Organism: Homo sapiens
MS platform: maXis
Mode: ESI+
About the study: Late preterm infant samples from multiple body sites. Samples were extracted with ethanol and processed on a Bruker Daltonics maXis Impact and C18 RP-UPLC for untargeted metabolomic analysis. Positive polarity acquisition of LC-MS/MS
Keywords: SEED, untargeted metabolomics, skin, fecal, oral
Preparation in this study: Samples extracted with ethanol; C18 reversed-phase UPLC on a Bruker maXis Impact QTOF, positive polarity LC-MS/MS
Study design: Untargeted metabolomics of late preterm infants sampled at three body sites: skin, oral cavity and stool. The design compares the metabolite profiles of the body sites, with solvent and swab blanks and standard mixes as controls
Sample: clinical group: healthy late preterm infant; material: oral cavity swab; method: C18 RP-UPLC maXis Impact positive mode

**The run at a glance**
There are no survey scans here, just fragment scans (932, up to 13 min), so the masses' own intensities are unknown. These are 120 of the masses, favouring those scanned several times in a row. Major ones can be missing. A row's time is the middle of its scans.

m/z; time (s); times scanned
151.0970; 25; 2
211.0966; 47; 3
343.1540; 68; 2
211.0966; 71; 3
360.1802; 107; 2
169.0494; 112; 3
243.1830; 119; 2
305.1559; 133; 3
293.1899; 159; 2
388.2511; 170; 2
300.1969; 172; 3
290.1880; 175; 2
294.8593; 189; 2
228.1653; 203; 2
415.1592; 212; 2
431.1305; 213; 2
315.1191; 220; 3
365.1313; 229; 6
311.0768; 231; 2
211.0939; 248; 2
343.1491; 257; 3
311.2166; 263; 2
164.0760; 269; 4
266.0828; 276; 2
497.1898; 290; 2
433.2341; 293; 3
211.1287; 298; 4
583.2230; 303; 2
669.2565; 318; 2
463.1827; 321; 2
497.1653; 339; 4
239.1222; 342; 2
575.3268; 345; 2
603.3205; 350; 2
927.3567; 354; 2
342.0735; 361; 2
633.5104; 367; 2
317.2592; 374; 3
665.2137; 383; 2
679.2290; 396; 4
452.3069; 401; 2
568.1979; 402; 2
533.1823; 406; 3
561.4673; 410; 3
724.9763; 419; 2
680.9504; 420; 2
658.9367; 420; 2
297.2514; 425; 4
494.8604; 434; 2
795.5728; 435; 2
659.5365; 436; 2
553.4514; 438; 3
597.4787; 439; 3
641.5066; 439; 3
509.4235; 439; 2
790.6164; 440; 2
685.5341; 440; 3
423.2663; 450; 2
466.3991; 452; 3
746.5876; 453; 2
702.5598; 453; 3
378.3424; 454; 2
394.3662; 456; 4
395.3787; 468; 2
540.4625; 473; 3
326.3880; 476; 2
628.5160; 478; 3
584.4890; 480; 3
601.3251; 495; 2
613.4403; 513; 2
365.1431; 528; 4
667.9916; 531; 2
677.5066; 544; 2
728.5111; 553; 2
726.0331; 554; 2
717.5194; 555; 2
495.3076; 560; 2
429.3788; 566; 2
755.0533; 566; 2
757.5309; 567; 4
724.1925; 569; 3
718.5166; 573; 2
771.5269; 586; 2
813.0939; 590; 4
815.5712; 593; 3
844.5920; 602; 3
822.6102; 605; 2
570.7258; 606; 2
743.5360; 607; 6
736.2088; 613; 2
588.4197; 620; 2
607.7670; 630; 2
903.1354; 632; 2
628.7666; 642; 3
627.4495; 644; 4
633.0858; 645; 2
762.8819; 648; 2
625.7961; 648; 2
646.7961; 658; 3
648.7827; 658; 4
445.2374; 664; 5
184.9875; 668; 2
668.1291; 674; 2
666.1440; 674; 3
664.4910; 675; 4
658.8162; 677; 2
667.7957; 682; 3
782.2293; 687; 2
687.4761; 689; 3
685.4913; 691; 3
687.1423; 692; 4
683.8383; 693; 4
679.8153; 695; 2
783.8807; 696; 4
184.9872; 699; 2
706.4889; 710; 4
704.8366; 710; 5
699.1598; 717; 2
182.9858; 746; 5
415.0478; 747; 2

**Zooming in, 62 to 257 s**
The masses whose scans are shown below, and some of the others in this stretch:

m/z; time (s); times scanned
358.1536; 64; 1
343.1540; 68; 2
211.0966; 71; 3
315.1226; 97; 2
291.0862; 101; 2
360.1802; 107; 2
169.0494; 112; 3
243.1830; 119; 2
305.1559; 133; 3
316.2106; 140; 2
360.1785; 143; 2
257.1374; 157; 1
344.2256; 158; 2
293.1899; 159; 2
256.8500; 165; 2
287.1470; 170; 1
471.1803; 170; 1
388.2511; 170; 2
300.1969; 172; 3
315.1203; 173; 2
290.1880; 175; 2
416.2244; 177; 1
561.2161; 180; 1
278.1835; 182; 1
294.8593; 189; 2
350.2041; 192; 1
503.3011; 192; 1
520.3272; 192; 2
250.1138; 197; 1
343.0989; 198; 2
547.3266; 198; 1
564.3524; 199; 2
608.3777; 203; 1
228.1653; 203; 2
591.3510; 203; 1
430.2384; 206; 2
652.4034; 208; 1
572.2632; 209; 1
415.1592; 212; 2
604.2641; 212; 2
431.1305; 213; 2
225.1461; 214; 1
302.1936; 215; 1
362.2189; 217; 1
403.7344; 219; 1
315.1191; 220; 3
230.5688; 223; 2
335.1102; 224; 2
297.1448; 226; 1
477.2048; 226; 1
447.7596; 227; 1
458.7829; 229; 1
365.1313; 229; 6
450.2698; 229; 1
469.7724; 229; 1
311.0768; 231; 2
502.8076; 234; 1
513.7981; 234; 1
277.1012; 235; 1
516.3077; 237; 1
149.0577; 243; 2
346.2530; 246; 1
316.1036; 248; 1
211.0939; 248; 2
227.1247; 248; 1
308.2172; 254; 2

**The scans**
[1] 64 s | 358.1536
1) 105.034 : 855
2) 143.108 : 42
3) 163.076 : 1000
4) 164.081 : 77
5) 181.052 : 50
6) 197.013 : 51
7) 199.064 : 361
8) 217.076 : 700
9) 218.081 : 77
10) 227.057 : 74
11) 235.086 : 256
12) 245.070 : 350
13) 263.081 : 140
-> Unassigned.

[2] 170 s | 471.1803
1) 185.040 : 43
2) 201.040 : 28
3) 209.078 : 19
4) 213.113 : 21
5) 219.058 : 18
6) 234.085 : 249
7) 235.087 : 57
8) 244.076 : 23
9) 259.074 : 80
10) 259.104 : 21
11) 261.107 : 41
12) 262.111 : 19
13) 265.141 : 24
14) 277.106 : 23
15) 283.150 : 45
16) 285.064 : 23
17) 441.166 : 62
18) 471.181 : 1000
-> C20H32NaO11+; most likely C20H32O11 as [M+Na]+. No structure assigned.
Chance of each structure for C20H32O11 [M+Na]+:
- COc1cc(OC(CO)COC2OC(CO)C(O)C(O)C2O)c(OC)cc1CCCO 0.23
- COc1cc(CCCO)cc(OC)c1OC(CO)COC1OC(CO)C(O)C(O)C1O (in silico) 0.15
- not listed 0.62
Assigned peaks:
- 209.078 = C9H14NaO4+
- 213.113 = C11H17O4+
- 259.104 = C8H19O9+
- 261.107 = C13H18NaO4+
- 277.106 = C13H18NaO5+ (loss of C7H14O6)
- 283.150 = C13H24NaO5+ (loss of C7H8O6)
- 285.064 = C12H13O8+
- 471.181 = precursor

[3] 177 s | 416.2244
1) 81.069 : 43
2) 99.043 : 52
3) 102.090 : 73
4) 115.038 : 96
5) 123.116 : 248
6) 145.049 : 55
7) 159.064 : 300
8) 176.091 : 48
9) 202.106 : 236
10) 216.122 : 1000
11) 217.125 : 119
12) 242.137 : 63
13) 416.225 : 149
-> C20H34NO8+; most likely C20H33NO8 as [M+H]+. No structure assigned.
Chance of each structure for C20H33NO8 [M+H]+:
- COC(=O)CCC(=O)OCCN1C(C)(C)CC(OC(=O)CCC(=O)O)CC1(C)C (in silico) 0.17
- not listed 0.83
Assigned peaks:
- 81.069 = C6H9+
- 99.043 = C5H7O2+
- 102.090 = C5H12NO+
- 115.038 = C5H7O3+
- 123.116 = C9H15+
- 145.049 = C6H9O4+
- 159.064 = C7H11O4+
- 176.091 = C7H14NO4+
- 202.106 = C9H16NO4+
- 216.122 = C10H18NO4+
- 242.137 = C12H20NO4+ (loss of C8H14O4)
- 416.225 = precursor

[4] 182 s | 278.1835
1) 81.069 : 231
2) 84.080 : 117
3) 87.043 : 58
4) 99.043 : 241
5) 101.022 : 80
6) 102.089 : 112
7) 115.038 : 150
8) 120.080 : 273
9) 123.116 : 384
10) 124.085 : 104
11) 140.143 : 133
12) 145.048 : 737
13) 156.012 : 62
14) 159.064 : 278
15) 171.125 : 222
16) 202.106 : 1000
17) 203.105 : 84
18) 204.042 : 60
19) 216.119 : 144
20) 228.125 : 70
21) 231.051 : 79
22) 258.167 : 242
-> Tentative composition C15H24N3O2+. This scan alone may not settle the call. Much of the strong signal is not assigned to this ion.

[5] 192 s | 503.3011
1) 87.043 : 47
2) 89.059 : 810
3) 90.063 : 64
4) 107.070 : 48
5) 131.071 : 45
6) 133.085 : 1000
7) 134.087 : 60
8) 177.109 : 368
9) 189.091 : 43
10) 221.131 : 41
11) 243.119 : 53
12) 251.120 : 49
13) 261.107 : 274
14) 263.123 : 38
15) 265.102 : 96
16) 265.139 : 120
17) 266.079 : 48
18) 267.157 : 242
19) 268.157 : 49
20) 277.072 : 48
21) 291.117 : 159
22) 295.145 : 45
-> [M+H]+ of C22H46O12, probably undecaethylene glycol, OCCOCCOCCOCCOCCOCCOCCOCCOCCOCCOCCO. Class: Organooxygen compounds. This scan alone may not settle the call.
Chance of each structure for C22H46O12 [M+H]+:
- undecaethylene glycol, OCCOCCOCCOCCOCCOCCOCCOCCOCCOCCOCCO 0.77
- not listed 0.23
Assigned peaks:
- 87.043 = C4H7O2+
- 89.059 = C4H9O2+
- 107.070 = C4H11O3+
- 131.071 = C6H11O3+
- 133.085 = C6H13O3+
- 189.091 = C12H13O2+
- 221.131 = C17H17+
- 243.119 = C19H15+
- 267.157 = C15H23O4+

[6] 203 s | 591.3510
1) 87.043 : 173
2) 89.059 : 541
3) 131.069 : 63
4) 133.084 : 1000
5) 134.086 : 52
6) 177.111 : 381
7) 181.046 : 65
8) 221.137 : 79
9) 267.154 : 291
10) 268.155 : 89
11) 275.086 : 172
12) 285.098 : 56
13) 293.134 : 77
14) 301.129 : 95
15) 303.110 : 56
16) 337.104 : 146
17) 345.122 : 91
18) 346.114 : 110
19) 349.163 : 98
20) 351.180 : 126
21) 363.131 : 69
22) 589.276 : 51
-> [M+H]+ of C26H54O14, probably HO-PEG13-OH, OCCOCCOCCOCCOCCOCCOCCOCCOCCOCCOCCOCCOCCO. Much of the strong signal is not assigned to this ion.

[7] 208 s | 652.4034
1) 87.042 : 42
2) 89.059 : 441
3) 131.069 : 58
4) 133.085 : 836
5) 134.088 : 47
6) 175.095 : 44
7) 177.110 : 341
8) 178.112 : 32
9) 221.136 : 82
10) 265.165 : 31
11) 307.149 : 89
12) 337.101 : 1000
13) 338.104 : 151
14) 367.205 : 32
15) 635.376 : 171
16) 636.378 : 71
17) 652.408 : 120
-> Composition C28H62NO15+; not identified further.

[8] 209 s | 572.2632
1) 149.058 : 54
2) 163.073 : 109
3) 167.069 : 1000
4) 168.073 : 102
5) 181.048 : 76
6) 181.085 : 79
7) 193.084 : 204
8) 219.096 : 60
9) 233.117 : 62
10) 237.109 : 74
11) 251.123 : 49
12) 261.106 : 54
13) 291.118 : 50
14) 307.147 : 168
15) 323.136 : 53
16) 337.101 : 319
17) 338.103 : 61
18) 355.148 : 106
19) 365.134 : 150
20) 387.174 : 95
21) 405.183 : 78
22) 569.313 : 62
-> Composition C27H42NO12+; not identified further. Class: Lignan glycosides.
Assigned peaks:
- 149.058 = C9H9O2+
- 167.069 = C9H11O3+
- 181.085 = C10H13O3+
- 193.084 = C11H13O3+
- 233.117 = C14H17O3+
- 291.118 = C23H15+
- 307.147 = C24H19+
- 323.136 = C13H23O9+

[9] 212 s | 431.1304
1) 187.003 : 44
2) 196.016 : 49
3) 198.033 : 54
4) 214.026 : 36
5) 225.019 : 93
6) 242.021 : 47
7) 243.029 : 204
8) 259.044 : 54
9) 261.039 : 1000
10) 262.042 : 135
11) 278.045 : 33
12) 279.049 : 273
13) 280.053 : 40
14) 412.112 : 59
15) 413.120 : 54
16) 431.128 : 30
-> Likely iron adduct ion: FeC18H31O8+.

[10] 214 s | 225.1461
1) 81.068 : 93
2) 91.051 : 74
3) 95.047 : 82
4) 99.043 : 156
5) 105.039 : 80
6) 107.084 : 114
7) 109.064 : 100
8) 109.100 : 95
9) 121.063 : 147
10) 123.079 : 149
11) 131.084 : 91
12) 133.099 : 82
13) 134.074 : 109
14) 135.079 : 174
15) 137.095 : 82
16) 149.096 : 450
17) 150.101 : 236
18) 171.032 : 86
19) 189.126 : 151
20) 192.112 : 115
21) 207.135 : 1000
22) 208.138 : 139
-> Composition C13H21O3+; not identified further. This scan alone may not settle the call.

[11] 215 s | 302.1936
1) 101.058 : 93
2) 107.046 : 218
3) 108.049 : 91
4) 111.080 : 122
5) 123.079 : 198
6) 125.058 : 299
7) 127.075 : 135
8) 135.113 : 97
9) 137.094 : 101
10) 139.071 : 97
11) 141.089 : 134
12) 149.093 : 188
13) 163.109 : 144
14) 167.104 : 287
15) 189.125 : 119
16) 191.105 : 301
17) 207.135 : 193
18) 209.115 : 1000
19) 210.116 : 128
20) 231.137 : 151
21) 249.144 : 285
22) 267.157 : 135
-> C15H28NO5+; most likely C15H24O5 as [M+NH4]+. No structure assigned. This scan alone may not settle the call.
Assigned peaks:
- 101.058 = C5H9O2+
- 111.080 = C7H11O+ (loss of C8H17NO4)
- 123.079 = C8H11O+ (loss of C7H17NO4)
- 127.075 = C7H11O2+ (loss of C8H17NO3)
- 137.094 = C9H13O+ (loss of C6H15NO4)
- 191.105 = C12H15O2+
- 209.115 = C12H17O3+
- 231.137 = C15H19O2+
- 267.157 = C15H23O4+ (loss of H2O + NH3)

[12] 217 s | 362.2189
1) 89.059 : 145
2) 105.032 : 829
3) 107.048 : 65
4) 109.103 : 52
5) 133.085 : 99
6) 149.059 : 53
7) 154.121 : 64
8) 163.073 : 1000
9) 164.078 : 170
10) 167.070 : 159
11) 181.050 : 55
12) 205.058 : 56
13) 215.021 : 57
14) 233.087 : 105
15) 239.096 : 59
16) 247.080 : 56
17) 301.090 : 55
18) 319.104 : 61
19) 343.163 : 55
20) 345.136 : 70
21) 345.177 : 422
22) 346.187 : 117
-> Low-mass fragments fit 109.103 C8H13+, 89.059 C4H9O2+.

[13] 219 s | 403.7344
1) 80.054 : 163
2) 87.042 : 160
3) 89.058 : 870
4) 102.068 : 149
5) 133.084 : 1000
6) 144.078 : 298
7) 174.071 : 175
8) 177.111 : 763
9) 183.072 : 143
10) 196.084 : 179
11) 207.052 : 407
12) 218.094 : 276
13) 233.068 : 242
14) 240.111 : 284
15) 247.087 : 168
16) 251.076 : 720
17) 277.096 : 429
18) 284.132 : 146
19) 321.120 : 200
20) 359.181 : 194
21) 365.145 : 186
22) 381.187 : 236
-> Low-mass fragments fit 89.058 C4H9O2+, 87.042 C4H7O2+.

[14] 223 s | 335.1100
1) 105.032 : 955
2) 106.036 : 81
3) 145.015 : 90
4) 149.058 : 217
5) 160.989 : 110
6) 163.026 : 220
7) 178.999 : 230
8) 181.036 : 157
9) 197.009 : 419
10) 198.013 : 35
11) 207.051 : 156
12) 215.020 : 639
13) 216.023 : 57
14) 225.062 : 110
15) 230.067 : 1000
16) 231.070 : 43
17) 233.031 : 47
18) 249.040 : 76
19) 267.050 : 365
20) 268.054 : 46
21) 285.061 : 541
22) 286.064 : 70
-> Reads as metal adduct ion.

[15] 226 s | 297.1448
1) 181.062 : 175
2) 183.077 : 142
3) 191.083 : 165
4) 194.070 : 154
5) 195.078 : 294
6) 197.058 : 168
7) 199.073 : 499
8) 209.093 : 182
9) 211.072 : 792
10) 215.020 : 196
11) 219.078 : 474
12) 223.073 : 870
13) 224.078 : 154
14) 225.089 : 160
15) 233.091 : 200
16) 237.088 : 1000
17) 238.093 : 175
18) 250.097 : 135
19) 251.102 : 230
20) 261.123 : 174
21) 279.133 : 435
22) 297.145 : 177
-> Precursor loses H2O to 279.133, 2 H2O to 261.123, C2H6O to 251.102. Tentative formulas, best first: C14H21N2O5+, score 0.64. If right, neutral C14H20N2O5, [M+H]+. Assuming C14H21N2O5+: assigned ions: 279.133 C14H19N2O4+, 261.123 C14H17N2O3+, 251.102 C12H15N2O4+, 237.088 C11H13N2O4+, 233.091 C12H13N2O3+, 225.089 C10H13N2O4+, 223.073 C10H11N2O4+, 219.078 C11H11N2O3+, 211.072 C9H11N2O4+, 209.093 C10H13N2O3+, 199.073 C8H11N2O4+, 195.078 C9H11N2O3+, 191.083 C10H11N2O2+, 183.077 C8H11N2O3+, 181.062 C8H9N2O3+.

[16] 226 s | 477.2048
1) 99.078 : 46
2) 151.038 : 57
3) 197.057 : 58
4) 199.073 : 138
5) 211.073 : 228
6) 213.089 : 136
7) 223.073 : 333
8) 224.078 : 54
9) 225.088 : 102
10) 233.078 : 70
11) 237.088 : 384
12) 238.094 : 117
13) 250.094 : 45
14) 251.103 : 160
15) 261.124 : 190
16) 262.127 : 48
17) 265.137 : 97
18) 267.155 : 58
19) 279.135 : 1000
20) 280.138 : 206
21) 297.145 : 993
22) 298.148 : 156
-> Precursor loses C6H12O6 to 297.145. Tentative formulas, best first: C20H33N2O11+, score 0.08.

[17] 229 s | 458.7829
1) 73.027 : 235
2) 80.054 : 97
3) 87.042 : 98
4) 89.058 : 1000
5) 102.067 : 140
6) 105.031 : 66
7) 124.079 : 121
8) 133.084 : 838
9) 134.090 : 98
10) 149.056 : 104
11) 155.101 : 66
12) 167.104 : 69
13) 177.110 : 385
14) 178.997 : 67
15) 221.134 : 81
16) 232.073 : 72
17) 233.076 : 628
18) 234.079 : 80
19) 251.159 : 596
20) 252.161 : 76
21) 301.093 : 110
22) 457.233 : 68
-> Low-mass fragments fit 89.058 C4H9O2+, 73.027 C3H5O2+.

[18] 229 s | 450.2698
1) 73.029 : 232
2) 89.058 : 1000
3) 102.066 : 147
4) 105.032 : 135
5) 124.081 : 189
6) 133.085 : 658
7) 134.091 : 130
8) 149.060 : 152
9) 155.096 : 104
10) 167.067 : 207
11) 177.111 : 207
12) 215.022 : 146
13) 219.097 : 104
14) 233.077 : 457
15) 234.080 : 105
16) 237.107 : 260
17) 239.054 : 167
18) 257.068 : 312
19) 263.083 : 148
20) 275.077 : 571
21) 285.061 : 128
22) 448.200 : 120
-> Low-mass fragments fit 89.058 C4H9O2+, 73.029 C3H5O2+.

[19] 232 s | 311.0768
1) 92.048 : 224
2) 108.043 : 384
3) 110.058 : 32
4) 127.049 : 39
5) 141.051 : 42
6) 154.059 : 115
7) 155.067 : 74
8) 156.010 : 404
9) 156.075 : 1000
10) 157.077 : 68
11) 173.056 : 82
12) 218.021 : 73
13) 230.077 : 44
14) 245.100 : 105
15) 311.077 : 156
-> [M+H]+ of C12H14N4O4S, probably Sulfadimethoxine, COc1cc(NS(=O)(=O)c2ccc(N)cc2)nc(OC)n1. Much of the strong signal is not assigned to this ion.

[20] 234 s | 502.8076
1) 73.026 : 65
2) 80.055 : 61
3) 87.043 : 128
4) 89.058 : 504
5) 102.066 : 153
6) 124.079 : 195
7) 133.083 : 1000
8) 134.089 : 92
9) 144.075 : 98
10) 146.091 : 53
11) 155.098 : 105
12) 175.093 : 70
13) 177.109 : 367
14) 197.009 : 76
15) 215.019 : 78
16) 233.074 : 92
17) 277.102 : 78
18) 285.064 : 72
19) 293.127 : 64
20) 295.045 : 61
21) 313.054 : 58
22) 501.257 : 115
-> Low-mass fragments fit 146.091 C5H12N3O2+, 144.075 C5H10N3O2+, 87.043 C4H7O2+.

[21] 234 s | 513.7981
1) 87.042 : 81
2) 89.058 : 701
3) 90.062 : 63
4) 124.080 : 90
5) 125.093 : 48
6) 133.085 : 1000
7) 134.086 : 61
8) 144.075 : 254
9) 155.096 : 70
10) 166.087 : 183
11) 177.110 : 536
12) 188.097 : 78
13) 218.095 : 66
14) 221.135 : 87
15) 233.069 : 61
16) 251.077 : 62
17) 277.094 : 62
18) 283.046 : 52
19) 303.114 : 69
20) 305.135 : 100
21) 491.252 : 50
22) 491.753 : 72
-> Low-mass fragments fit 144.075 C5H10N3O2+, 89.058 C4H9O2+, 87.042 C4H7O2+.

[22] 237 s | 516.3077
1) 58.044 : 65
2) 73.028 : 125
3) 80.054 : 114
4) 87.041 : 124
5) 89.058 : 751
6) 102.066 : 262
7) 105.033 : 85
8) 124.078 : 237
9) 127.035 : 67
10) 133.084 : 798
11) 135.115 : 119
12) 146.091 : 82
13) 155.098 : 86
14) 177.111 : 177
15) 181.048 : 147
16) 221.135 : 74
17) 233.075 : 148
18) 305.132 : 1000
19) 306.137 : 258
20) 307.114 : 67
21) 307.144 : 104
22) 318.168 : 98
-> Low-mass fragments fit 146.091 C5H12N3O2+, 89.058 C4H9O2+, 73.028 C3H5O2+.

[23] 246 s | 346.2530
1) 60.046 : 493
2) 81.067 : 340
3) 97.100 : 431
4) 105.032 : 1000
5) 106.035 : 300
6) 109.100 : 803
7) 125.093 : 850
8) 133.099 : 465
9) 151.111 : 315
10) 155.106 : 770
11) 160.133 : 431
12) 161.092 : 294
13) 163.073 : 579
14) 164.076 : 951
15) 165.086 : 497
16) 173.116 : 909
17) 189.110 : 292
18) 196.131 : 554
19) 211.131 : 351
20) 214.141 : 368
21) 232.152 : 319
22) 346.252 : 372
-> Low-mass fragments fit 97.100 C7H13+, 60.046 C2H6NO+.

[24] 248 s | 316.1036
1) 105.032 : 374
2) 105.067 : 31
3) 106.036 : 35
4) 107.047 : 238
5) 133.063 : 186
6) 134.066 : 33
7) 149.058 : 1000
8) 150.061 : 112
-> No annotation.

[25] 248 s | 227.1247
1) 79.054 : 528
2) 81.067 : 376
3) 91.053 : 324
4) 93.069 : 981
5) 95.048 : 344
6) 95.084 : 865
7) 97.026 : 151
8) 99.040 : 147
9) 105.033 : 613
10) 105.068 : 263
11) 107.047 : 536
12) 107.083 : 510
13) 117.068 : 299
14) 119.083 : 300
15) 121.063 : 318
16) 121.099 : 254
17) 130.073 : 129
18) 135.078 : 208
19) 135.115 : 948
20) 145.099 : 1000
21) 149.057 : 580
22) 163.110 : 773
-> Tentative composition C10H20NaO4+. This spectrum alone may not be enough to confirm it.
Assigned peaks:
- 97.026 = C3H6NaO2+ (loss of C7H14O2)
- 99.040 = C3H8NaO2+ (loss of C7H12O2)
- 121.063 = C6H10NaO+ (loss of C4H10O3)
- 135.078 = C7H12NaO+ (loss of C3H8O3)
- 163.110 = C9H16NaO+ (loss of CH2O2 + H2O)

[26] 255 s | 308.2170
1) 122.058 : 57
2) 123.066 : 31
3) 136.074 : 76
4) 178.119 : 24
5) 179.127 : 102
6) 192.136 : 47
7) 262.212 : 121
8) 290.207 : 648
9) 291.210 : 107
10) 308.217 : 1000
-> Precursor loses H2O to 290.207, CH2O2 to 262.212.

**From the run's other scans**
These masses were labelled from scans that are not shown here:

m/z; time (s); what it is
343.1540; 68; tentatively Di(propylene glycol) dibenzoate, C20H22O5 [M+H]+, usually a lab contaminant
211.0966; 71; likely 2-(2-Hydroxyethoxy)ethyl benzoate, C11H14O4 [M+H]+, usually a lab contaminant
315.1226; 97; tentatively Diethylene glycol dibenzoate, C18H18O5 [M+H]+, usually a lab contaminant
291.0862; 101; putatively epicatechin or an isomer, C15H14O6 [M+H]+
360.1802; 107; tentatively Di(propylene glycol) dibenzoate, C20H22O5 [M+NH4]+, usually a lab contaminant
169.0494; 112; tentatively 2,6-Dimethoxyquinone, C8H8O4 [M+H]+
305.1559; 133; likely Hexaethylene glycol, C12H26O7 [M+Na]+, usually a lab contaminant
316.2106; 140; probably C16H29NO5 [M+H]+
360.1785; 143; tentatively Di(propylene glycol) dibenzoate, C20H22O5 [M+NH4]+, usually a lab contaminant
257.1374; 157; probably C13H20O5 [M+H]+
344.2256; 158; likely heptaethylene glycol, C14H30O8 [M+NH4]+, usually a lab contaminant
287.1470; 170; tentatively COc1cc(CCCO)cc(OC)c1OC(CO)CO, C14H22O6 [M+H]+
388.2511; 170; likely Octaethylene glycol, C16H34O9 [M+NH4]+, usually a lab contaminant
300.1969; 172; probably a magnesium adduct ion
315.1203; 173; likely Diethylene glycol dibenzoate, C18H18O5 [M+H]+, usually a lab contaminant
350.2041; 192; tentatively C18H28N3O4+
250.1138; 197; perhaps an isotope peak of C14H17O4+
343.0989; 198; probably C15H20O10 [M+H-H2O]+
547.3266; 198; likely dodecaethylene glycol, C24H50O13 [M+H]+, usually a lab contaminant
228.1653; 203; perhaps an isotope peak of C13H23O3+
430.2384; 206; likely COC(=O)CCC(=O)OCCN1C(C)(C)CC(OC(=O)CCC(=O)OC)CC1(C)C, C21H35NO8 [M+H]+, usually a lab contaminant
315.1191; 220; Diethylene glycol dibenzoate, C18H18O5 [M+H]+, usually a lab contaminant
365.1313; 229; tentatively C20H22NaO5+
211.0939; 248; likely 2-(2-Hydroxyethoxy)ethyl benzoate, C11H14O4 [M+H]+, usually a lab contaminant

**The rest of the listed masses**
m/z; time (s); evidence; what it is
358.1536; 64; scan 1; unknown
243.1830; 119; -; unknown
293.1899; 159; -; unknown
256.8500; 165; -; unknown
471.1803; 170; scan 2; probably C20H32O11 [M+Na]+
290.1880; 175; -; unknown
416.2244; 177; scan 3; probably C20H33NO8 [M+H]+
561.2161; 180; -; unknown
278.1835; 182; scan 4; tentatively C15H24N3O2+ (the spectrum may be mixed)
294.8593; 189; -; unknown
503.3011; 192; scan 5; likely undecaethylene glycol, C22H46O12 [M+H]+, usually a lab contaminant
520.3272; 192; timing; probably [M+NH4]+ of the molecule that gives 503.3011 (likely undecaethylene glycol), usually a lab contaminant
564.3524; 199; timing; probably [M+NH4]+ of the molecule that gives 547.3266 (likely dodecaethylene glycol), usually a lab contaminant
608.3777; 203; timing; probably [M+NH4]+ of the molecule that gives 591.3510 (likely HO-PEG13-OH), usually a lab contaminant
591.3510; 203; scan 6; likely HO-PEG13-OH, C26H54O14 [M+H]+ (the spectrum may be mixed), usually a lab contaminant
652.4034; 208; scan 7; probably C28H62NO15+
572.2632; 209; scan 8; C27H42NO12+
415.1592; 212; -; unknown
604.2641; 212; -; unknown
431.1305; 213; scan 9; probably an iron adduct ion
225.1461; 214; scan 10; probably C13H21O3+
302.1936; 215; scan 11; probably C15H24O5 [M+NH4]+
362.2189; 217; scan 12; unknown
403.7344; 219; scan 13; unknown
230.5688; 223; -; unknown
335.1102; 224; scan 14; probably a metal adduct ion
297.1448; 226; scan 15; unknown
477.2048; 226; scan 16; unknown
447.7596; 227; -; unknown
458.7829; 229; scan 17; unknown
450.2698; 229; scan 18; unknown
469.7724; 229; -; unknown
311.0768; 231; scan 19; likely Sulfadimethoxine, C12H14N4O4S [M+H]+ (the spectrum may be mixed), often an added standard
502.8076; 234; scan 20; unknown
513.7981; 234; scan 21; unknown
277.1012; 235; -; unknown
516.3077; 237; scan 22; unknown
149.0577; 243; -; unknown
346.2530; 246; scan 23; unknown
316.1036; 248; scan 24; unknown
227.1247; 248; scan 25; tentatively C10H20NaO4+
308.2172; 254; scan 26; unknown

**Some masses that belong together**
- At 192 s, 2 masses probably come from one molecule, likely undecaethylene glycol (C22H46O12), usually a lab contaminant: 503.3011 [M+H]+ and 520.3272 [M+NH4]+.
- At 198 s, 2 masses probably come from one molecule, likely dodecaethylene glycol (C24H50O13), usually a lab contaminant: 547.3266 [M+H]+ and 564.3524 [M+NH4]+.
- At 203 s, 2 masses probably come from one molecule, likely HO-PEG13-OH (C26H54O14), usually a lab contaminant: 591.3510 [M+H]+ and 608.3777 [M+NH4]+.